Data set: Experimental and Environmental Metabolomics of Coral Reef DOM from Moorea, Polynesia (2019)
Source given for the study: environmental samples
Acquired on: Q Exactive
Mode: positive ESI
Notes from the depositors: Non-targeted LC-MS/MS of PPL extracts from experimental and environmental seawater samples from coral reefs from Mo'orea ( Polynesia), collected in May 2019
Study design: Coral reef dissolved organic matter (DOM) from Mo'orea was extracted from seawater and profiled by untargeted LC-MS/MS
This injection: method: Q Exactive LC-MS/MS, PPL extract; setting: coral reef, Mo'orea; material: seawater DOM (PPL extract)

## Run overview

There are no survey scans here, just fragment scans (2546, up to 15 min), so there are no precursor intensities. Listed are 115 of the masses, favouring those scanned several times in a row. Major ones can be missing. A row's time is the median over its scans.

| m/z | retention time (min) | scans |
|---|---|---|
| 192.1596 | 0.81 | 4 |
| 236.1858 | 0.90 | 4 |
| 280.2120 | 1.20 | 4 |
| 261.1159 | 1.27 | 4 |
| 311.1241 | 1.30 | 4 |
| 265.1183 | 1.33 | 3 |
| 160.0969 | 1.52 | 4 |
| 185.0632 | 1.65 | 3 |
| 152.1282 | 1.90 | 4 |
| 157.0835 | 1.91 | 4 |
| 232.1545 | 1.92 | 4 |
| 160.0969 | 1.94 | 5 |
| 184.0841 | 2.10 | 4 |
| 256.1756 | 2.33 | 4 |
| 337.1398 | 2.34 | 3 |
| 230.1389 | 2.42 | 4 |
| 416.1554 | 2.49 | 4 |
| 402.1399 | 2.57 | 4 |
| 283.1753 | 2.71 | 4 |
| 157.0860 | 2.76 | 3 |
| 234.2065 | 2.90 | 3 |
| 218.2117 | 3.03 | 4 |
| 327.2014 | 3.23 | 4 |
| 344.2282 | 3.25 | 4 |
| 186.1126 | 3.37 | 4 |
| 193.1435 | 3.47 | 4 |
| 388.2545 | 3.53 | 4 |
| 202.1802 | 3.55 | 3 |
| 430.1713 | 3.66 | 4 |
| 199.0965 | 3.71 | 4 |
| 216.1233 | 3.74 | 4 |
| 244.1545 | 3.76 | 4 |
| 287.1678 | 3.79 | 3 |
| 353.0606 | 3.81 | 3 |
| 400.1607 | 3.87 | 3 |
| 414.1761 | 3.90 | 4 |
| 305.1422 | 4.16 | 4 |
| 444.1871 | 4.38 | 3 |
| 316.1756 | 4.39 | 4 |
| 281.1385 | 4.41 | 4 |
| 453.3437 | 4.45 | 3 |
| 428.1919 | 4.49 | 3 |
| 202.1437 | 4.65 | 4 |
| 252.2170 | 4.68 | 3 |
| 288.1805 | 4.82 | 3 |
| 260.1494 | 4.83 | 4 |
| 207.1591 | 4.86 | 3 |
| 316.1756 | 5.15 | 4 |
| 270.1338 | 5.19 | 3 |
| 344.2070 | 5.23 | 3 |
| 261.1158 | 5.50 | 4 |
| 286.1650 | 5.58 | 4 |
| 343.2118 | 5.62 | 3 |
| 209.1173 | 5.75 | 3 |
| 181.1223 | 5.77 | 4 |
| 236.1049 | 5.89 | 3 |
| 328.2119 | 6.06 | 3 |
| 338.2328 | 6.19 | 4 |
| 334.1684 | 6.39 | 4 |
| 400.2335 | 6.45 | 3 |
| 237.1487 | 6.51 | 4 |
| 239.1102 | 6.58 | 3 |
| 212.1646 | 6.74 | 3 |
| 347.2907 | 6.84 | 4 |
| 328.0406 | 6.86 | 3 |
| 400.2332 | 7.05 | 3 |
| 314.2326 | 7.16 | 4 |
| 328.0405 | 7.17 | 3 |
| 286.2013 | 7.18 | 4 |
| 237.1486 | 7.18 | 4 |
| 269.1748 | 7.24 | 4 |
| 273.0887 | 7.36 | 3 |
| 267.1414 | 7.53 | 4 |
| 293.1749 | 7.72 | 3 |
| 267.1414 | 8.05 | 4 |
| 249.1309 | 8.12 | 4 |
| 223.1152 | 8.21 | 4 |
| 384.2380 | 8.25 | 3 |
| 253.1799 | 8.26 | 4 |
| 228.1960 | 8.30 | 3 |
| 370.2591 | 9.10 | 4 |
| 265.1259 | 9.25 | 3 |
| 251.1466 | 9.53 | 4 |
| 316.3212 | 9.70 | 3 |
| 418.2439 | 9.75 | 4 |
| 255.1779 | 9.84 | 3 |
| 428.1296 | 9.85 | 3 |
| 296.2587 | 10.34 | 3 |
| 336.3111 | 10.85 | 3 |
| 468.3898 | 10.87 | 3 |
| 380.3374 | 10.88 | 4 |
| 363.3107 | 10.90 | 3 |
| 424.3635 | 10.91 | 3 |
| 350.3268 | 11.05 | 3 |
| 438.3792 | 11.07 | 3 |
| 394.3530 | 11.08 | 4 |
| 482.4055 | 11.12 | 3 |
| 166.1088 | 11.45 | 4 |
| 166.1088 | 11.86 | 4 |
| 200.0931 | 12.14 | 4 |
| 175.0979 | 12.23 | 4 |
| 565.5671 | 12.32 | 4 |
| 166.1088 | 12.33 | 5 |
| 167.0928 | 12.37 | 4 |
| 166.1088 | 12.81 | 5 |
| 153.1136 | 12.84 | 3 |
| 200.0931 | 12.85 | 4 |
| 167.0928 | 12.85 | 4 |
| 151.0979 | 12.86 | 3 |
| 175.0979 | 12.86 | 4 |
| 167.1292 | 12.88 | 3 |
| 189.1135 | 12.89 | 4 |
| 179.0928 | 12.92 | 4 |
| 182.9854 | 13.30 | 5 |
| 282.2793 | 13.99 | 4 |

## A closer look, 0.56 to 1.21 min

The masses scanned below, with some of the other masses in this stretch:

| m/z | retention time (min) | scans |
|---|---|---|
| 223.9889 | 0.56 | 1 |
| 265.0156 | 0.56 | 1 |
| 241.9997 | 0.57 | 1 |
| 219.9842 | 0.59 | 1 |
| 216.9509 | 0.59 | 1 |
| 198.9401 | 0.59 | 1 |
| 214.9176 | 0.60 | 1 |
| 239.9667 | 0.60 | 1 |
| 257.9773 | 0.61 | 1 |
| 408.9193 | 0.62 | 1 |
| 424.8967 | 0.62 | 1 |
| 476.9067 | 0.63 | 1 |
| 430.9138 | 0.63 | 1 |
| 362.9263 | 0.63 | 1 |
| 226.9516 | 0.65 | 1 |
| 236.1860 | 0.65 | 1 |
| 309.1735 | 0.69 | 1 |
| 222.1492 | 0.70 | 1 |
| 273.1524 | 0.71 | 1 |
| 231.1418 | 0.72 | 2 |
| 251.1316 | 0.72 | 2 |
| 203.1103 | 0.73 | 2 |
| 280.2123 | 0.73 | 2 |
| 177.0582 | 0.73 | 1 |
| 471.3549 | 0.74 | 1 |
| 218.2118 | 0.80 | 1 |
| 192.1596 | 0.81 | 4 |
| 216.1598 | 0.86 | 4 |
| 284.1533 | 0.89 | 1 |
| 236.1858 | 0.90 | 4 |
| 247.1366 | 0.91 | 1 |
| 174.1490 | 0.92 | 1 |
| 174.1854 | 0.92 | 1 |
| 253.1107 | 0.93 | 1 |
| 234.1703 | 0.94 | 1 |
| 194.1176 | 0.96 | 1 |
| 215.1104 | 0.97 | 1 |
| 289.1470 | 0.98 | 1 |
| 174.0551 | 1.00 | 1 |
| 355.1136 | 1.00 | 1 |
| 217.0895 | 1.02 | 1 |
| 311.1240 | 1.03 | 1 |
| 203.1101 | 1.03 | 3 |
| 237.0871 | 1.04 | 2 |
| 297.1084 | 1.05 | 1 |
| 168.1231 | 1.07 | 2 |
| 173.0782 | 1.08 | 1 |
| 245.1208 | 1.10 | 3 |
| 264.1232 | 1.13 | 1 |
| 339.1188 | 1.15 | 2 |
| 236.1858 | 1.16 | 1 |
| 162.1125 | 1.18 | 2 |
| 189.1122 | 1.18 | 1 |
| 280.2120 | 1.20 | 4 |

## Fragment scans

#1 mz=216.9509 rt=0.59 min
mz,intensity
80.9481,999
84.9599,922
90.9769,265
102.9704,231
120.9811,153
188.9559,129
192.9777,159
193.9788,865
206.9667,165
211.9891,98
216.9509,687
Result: Likely inorganic or metal-containing ion.

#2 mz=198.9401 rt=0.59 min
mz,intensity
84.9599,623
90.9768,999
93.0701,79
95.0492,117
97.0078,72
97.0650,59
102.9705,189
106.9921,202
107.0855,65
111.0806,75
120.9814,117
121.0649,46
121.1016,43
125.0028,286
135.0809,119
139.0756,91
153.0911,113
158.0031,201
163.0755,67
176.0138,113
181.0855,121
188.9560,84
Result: Reads as calcium adduct ion (CaCH3O9+).

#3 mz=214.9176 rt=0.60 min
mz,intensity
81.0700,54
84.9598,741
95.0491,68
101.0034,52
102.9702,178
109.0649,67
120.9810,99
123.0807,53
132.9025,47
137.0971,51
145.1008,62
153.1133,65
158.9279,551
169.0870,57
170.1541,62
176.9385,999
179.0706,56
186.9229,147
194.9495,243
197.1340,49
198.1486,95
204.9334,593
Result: Likely inorganic or metal-containing ion.

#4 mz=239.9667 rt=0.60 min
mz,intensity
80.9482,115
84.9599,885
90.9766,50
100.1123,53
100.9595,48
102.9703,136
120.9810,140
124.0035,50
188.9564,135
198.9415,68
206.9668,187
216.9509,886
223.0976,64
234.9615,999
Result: Likely inorganic or metal-containing ion.

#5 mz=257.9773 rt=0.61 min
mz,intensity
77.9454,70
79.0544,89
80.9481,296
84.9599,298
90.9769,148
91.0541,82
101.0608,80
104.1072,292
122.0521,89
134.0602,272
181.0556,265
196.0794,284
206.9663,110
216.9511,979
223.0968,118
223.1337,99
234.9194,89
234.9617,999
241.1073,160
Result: Likely inorganic or metal-containing ion.

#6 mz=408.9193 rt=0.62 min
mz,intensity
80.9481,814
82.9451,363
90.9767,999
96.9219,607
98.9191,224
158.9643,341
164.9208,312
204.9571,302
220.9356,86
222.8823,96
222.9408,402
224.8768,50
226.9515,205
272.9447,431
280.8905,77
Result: Likely inorganic or metal-containing ion.

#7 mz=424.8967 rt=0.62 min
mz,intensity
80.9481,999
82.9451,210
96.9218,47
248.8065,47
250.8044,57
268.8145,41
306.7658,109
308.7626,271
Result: Likely inorganic or metal-containing ion.

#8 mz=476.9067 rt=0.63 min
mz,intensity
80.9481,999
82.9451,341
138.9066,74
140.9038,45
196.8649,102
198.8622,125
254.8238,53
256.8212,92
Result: Likely inorganic or metal-containing ion.

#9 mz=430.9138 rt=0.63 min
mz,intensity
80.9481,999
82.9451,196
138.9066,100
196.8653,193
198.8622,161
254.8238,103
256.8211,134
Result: Likely salt cluster ion.

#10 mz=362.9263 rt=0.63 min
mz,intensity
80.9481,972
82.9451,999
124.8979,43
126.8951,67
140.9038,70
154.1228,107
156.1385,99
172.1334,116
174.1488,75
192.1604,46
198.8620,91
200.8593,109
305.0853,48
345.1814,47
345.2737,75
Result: Likely salt cluster ion.

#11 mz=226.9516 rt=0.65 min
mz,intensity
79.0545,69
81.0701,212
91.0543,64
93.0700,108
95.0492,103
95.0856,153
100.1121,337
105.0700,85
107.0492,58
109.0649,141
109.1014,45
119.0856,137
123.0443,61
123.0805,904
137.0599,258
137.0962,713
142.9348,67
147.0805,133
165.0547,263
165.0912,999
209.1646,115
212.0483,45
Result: Likely salt cluster ion. This scan alone may not settle the call.

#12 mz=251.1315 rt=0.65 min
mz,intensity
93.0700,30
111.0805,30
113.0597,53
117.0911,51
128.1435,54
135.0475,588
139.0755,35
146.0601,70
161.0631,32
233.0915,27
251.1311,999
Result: Low-mass fragments fit 117.0911 C6H13O2+, 93.0700 C7H9+. Ranked ion formulas (unconfirmed): C11H23O4S+, score 0.28. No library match.

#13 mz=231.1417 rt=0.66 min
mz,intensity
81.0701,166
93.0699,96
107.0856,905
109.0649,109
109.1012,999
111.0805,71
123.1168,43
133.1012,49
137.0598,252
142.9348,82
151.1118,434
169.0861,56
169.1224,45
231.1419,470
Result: Composition C12H23O2S+; not identified further. This scan alone may not settle the call.
Peaks:
  81.0701 = C6H9+
  93.0699 = C7H9+
  107.0856 = C8H11+
  109.0649 = C7H9O+
  109.1012 = C8H13+
  111.0805 = C7H11O+
  123.1168 = C9H15+
  133.1012 = C10H13+
  151.1118 = C10H15O+
  169.1224 = C10H17O2+ (loss of C2H6S)
  231.1419 = C12H23O2S+ precursor

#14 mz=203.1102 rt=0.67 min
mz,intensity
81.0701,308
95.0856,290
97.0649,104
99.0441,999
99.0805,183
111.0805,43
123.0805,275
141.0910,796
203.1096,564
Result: Tentative composition C10H19O2S+.
Peaks:
  81.0701 = C6H9+
  95.0856 = C7H11+
  97.0649 = C6H9O+
  99.0441 = C5H7O2+
  99.0805 = C6H11O+
  111.0805 = C7H11O+ (loss of C3H8OS)
  141.0910 = C8H13O2+ (loss of C2H6S)
  203.1096 = C10H19O2S+ precursor

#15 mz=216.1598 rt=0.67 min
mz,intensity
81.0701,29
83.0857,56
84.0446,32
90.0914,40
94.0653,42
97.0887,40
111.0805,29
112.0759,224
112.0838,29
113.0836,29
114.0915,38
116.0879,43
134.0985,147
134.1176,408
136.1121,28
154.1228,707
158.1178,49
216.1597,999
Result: C11H22NO3+; most likely C11H21NO3 as [M+H]+. No structure assigned.
Peaks:
  81.0701 = C6H9+
  83.0857 = C6H11+
  84.0446 = C4H6NO+
  90.0914 = C4H12NO+
  94.0653 = C6H8N+
  111.0805 = C7H11O+
  112.0759 = C6H10NO+
  114.0915 = C6H12NO+
  134.1176 = C6H16NO2+ (loss of C5H6O)
  136.1121 = C9H14N+
  154.1228 = C9H16NO+ (loss of C2H6O2)
  158.1178 = C8H16NO2+ (loss of C3H6O)
  216.1597 = C11H22NO3+ precursor

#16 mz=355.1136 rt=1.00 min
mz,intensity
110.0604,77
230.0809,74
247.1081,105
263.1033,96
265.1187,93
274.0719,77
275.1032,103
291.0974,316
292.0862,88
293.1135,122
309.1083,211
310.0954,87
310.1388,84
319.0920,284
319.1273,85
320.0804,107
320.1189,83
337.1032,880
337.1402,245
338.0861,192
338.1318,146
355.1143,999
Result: C15H19N2O8+; most likely C15H18N2O8 as [M+H]+. No structure assigned.
Peaks:
  110.0604 = C6H8NO+
  230.0809 = C13H12NO3+
  247.1081 = C13H15N2O3+
  263.1033 = C13H15N2O4+ (loss of C2H4O4)
  265.1187 = C13H17N2O4+ (loss of C2H2O4)
  274.0719 = C14H12NO5+
  275.1032 = C14H15N2O4+ (loss of CH4O4)
  291.0974 = C14H15N2O5+ (loss of CH2O2 + H2O)
  293.1135 = C14H17N2O5+ (loss of CH2O3)
  309.1083 = C14H17N2O6+ (loss of CH2O2)
  319.0920 = C15H15N2O6+ (loss of 2 H2O)
  337.1032 = C15H17N2O7+ (loss of H2O)
  355.1143 = C15H19N2O8+ precursor

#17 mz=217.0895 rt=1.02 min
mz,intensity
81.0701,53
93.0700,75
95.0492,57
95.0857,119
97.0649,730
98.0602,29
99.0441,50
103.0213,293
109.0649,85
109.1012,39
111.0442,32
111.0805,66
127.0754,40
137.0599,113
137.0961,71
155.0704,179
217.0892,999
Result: Precursor ion composition C10H17O3S+; no structure assigned.
Peaks:
  81.0701 = C6H9+
  93.0700 = C7H9+
  95.0492 = C6H7O+
  95.0857 = C7H11+
  97.0649 = C6H9O+
  99.0441 = C5H7O2+
  103.0213 = C4H7OS+
  109.0649 = C7H9O+
  109.1012 = C8H13+
  111.0442 = C6H7O2+
  111.0805 = C7H11O+
  127.0754 = C7H11O2+ (loss of C3H6OS)
  137.0599 = C8H9O2+
  137.0961 = C9H13O+ (loss of CH4O2S)
  155.0704 = C8H11O3+ (loss of C2H6S)
  217.0892 = C10H17O3S+ precursor

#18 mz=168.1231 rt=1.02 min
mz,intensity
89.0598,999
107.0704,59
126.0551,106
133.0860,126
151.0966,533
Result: [M+NH4]+ of C6H14O4, probably Triethylene glycol, OCCOCCOCCO. Likely class: Organooxygen compounds.
Candidates for C6H14O4 [M+NH4]+, with the chance of each:
  Triethylene glycol, OCCOCCOCCO 0.81
  none of these 0.19
Peaks:
  89.0598 = C4H9O2+
  107.0704 = C4H11O3+ (loss of C2H7NO)
  133.0860 = C6H13O3+ (loss of H2O + NH3)
  151.0966 = C6H15O4+ (loss of NH3)

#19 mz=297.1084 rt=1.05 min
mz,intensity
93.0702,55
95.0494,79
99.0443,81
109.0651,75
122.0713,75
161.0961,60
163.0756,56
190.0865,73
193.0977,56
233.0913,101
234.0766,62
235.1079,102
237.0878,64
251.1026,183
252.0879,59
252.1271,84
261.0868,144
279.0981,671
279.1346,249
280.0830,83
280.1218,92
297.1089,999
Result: Composition C13H17N2O6+; not identified further.
Peaks:
  93.0702 = C7H9+
  95.0494 = C6H7O+
  99.0443 = C5H7O2+
  109.0651 = C7H9O+
  161.0961 = C11H13O+
  163.0756 = C10H11O2+
  190.0865 = C11H12NO2+
  193.0977 = C10H13N2O2+
  234.0766 = C12H12NO4+ (loss of CH5NO2)
  235.1079 = C12H15N2O3+ (loss of CH2O3)
  237.0878 = C11H13N2O4+ (loss of C2H4O2)
  251.1026 = C12H15N2O4+ (loss of CH2O2)
  261.0868 = C13H13N2O4+ (loss of 2 H2O)
  279.0981 = C13H15N2O5+ (loss of H2O)
  297.1089 = C13H17N2O6+ precursor

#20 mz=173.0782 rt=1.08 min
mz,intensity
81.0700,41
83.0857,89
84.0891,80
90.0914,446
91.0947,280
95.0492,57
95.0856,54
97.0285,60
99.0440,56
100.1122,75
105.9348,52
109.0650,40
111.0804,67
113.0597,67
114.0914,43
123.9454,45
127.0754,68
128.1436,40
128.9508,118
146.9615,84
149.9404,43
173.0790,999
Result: Appears at about the same time as scan 18, and together they fit one molecule, C6H14O4, as [M+NH4]+ there and [M+Na]+ here. So this ion is probably C6H14NaO4+.

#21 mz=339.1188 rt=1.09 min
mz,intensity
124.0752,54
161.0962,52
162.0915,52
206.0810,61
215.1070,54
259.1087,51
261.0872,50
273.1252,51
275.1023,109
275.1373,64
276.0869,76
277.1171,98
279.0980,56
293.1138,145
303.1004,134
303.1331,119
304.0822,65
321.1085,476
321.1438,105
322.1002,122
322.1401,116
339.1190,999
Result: C15H19N2O7+; most likely C15H18N2O7 as [M+H]+. No structure assigned.
Peaks:
  124.0752 = C7H10NO+
  161.0962 = C11H13O+
  162.0915 = C10H12NO+
  206.0810 = C11H12NO3+
  215.1070 = C14H15O2+
  259.1087 = C14H15N2O3+ (loss of CH4O4)
  261.0872 = C13H13N2O4+ (loss of C2H6O3)
  275.1023 = C14H15N2O4+ (loss of CH2O2 + H2O)
  276.0869 = C14H14NO5+ (loss of CH5NO2)
  279.0980 = C13H15N2O5+ (loss of C2H4O2)
  293.1138 = C14H17N2O5+ (loss of CH2O2)
  304.0822 = C15H14NO6+ (loss of H2O + NH3)
  321.1085 = C15H17N2O6+ (loss of H2O)
  339.1190 = C15H19N2O7+ precursor

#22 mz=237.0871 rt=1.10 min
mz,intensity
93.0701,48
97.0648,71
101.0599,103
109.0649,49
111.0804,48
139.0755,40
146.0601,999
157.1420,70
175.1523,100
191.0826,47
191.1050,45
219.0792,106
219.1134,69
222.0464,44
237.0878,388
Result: Tentative composition C11H13N2O4+. This scan alone may not settle the call.
Peaks:
  93.0701 = C7H9+
  97.0648 = C6H9O+
  101.0599 = C5H9O2+
  109.0649 = C7H9O+
  111.0804 = C7H11O+
  139.0755 = C8H11O2+ (loss of C3H2N2O2)
  146.0601 = C9H8NO+ (loss of C2H5NO3)
  191.0826 = C10H11N2O2+ (loss of CH2O2)
  237.0878 = C11H13N2O4+ precursor

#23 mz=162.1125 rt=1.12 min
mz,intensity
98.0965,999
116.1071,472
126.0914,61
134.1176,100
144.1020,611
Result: Composition C7H16NO3+; not identified further. Likely class: Carboxylic acids and derivatives.
Peaks:
  98.0965 = C6H12N+ (loss of CH2O2 + H2O)
  116.1071 = C6H14NO+ (loss of CH2O2)
  126.0914 = C7H12NO+ (loss of 2 H2O)
  134.1176 = C6H16NO2+ (loss of CO)
  144.1020 = C7H14NO2+ (loss of H2O)

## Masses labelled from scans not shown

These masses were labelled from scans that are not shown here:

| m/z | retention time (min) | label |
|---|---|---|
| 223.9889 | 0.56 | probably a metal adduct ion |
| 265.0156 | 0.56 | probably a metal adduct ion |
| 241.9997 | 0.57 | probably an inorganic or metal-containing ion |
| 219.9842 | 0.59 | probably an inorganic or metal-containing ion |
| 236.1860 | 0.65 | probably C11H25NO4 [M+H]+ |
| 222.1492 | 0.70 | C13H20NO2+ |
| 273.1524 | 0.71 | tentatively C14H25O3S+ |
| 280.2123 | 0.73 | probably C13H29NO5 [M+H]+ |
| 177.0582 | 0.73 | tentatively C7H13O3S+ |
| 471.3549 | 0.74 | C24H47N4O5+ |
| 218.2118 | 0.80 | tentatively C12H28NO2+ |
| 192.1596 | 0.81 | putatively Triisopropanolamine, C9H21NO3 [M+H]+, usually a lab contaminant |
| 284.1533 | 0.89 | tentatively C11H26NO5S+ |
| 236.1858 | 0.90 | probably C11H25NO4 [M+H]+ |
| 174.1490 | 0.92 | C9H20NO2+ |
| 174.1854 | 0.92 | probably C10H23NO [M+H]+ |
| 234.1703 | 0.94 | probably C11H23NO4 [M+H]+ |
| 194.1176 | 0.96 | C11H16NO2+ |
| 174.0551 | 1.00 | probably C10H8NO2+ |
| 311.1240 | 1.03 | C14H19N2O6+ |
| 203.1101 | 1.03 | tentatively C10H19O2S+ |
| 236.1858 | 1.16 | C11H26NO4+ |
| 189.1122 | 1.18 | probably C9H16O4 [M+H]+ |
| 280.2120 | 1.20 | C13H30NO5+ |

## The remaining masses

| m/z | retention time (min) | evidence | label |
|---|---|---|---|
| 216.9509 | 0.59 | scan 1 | probably an inorganic or metal-containing ion |
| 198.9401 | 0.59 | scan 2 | probably a calcium adduct ion |
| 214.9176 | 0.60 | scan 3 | probably an inorganic or metal-containing ion |
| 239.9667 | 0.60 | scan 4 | probably an inorganic or metal-containing ion |
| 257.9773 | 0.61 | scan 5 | probably an inorganic or metal-containing ion |
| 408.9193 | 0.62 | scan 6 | probably an inorganic or metal-containing ion |
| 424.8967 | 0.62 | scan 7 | probably an inorganic or metal-containing ion |
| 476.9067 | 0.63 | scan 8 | probably an inorganic or metal-containing ion |
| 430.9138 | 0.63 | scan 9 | probably a salt cluster ion |
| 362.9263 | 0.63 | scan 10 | probably a salt cluster ion |
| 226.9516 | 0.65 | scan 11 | probably a salt cluster ion |
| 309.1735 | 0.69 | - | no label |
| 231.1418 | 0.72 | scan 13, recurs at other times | probably C12H23O2S+ (perhaps background, or a peak's tail) |
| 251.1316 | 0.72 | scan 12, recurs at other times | no label (perhaps background, or a peak's tail) |
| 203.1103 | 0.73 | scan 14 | tentatively C10H19O2S+ |
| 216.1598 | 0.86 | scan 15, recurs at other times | probably C11H21NO3 [M+H]+ (perhaps background, or a peak's tail) |
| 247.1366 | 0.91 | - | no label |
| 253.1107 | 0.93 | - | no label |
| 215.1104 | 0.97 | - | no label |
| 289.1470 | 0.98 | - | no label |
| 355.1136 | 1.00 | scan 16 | probably C15H18N2O8 [M+H]+ |
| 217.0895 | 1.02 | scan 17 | C10H17O3S+ |
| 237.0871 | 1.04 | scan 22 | tentatively C11H13N2O4+ |
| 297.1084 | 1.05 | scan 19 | C13H17N2O6+ |
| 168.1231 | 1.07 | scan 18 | likely Triethylene glycol, C6H14O4 [M+NH4]+, usually a lab contaminant |
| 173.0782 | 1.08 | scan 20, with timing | probably [M+Na]+ of the molecule that gives 168.1231 (likely Triethylene glycol), usually a lab contaminant |
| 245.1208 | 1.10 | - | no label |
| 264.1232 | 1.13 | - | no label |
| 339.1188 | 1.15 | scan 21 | probably C15H18N2O7 [M+H]+ |
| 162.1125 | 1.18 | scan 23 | C7H16NO3+ |

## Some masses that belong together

- At 1.07 min, 2 masses probably come from one molecule, likely Triethylene glycol (C6H14O4), usually a lab contaminant: 168.1231 [M+NH4]+ and 173.0782 [M+Na]+.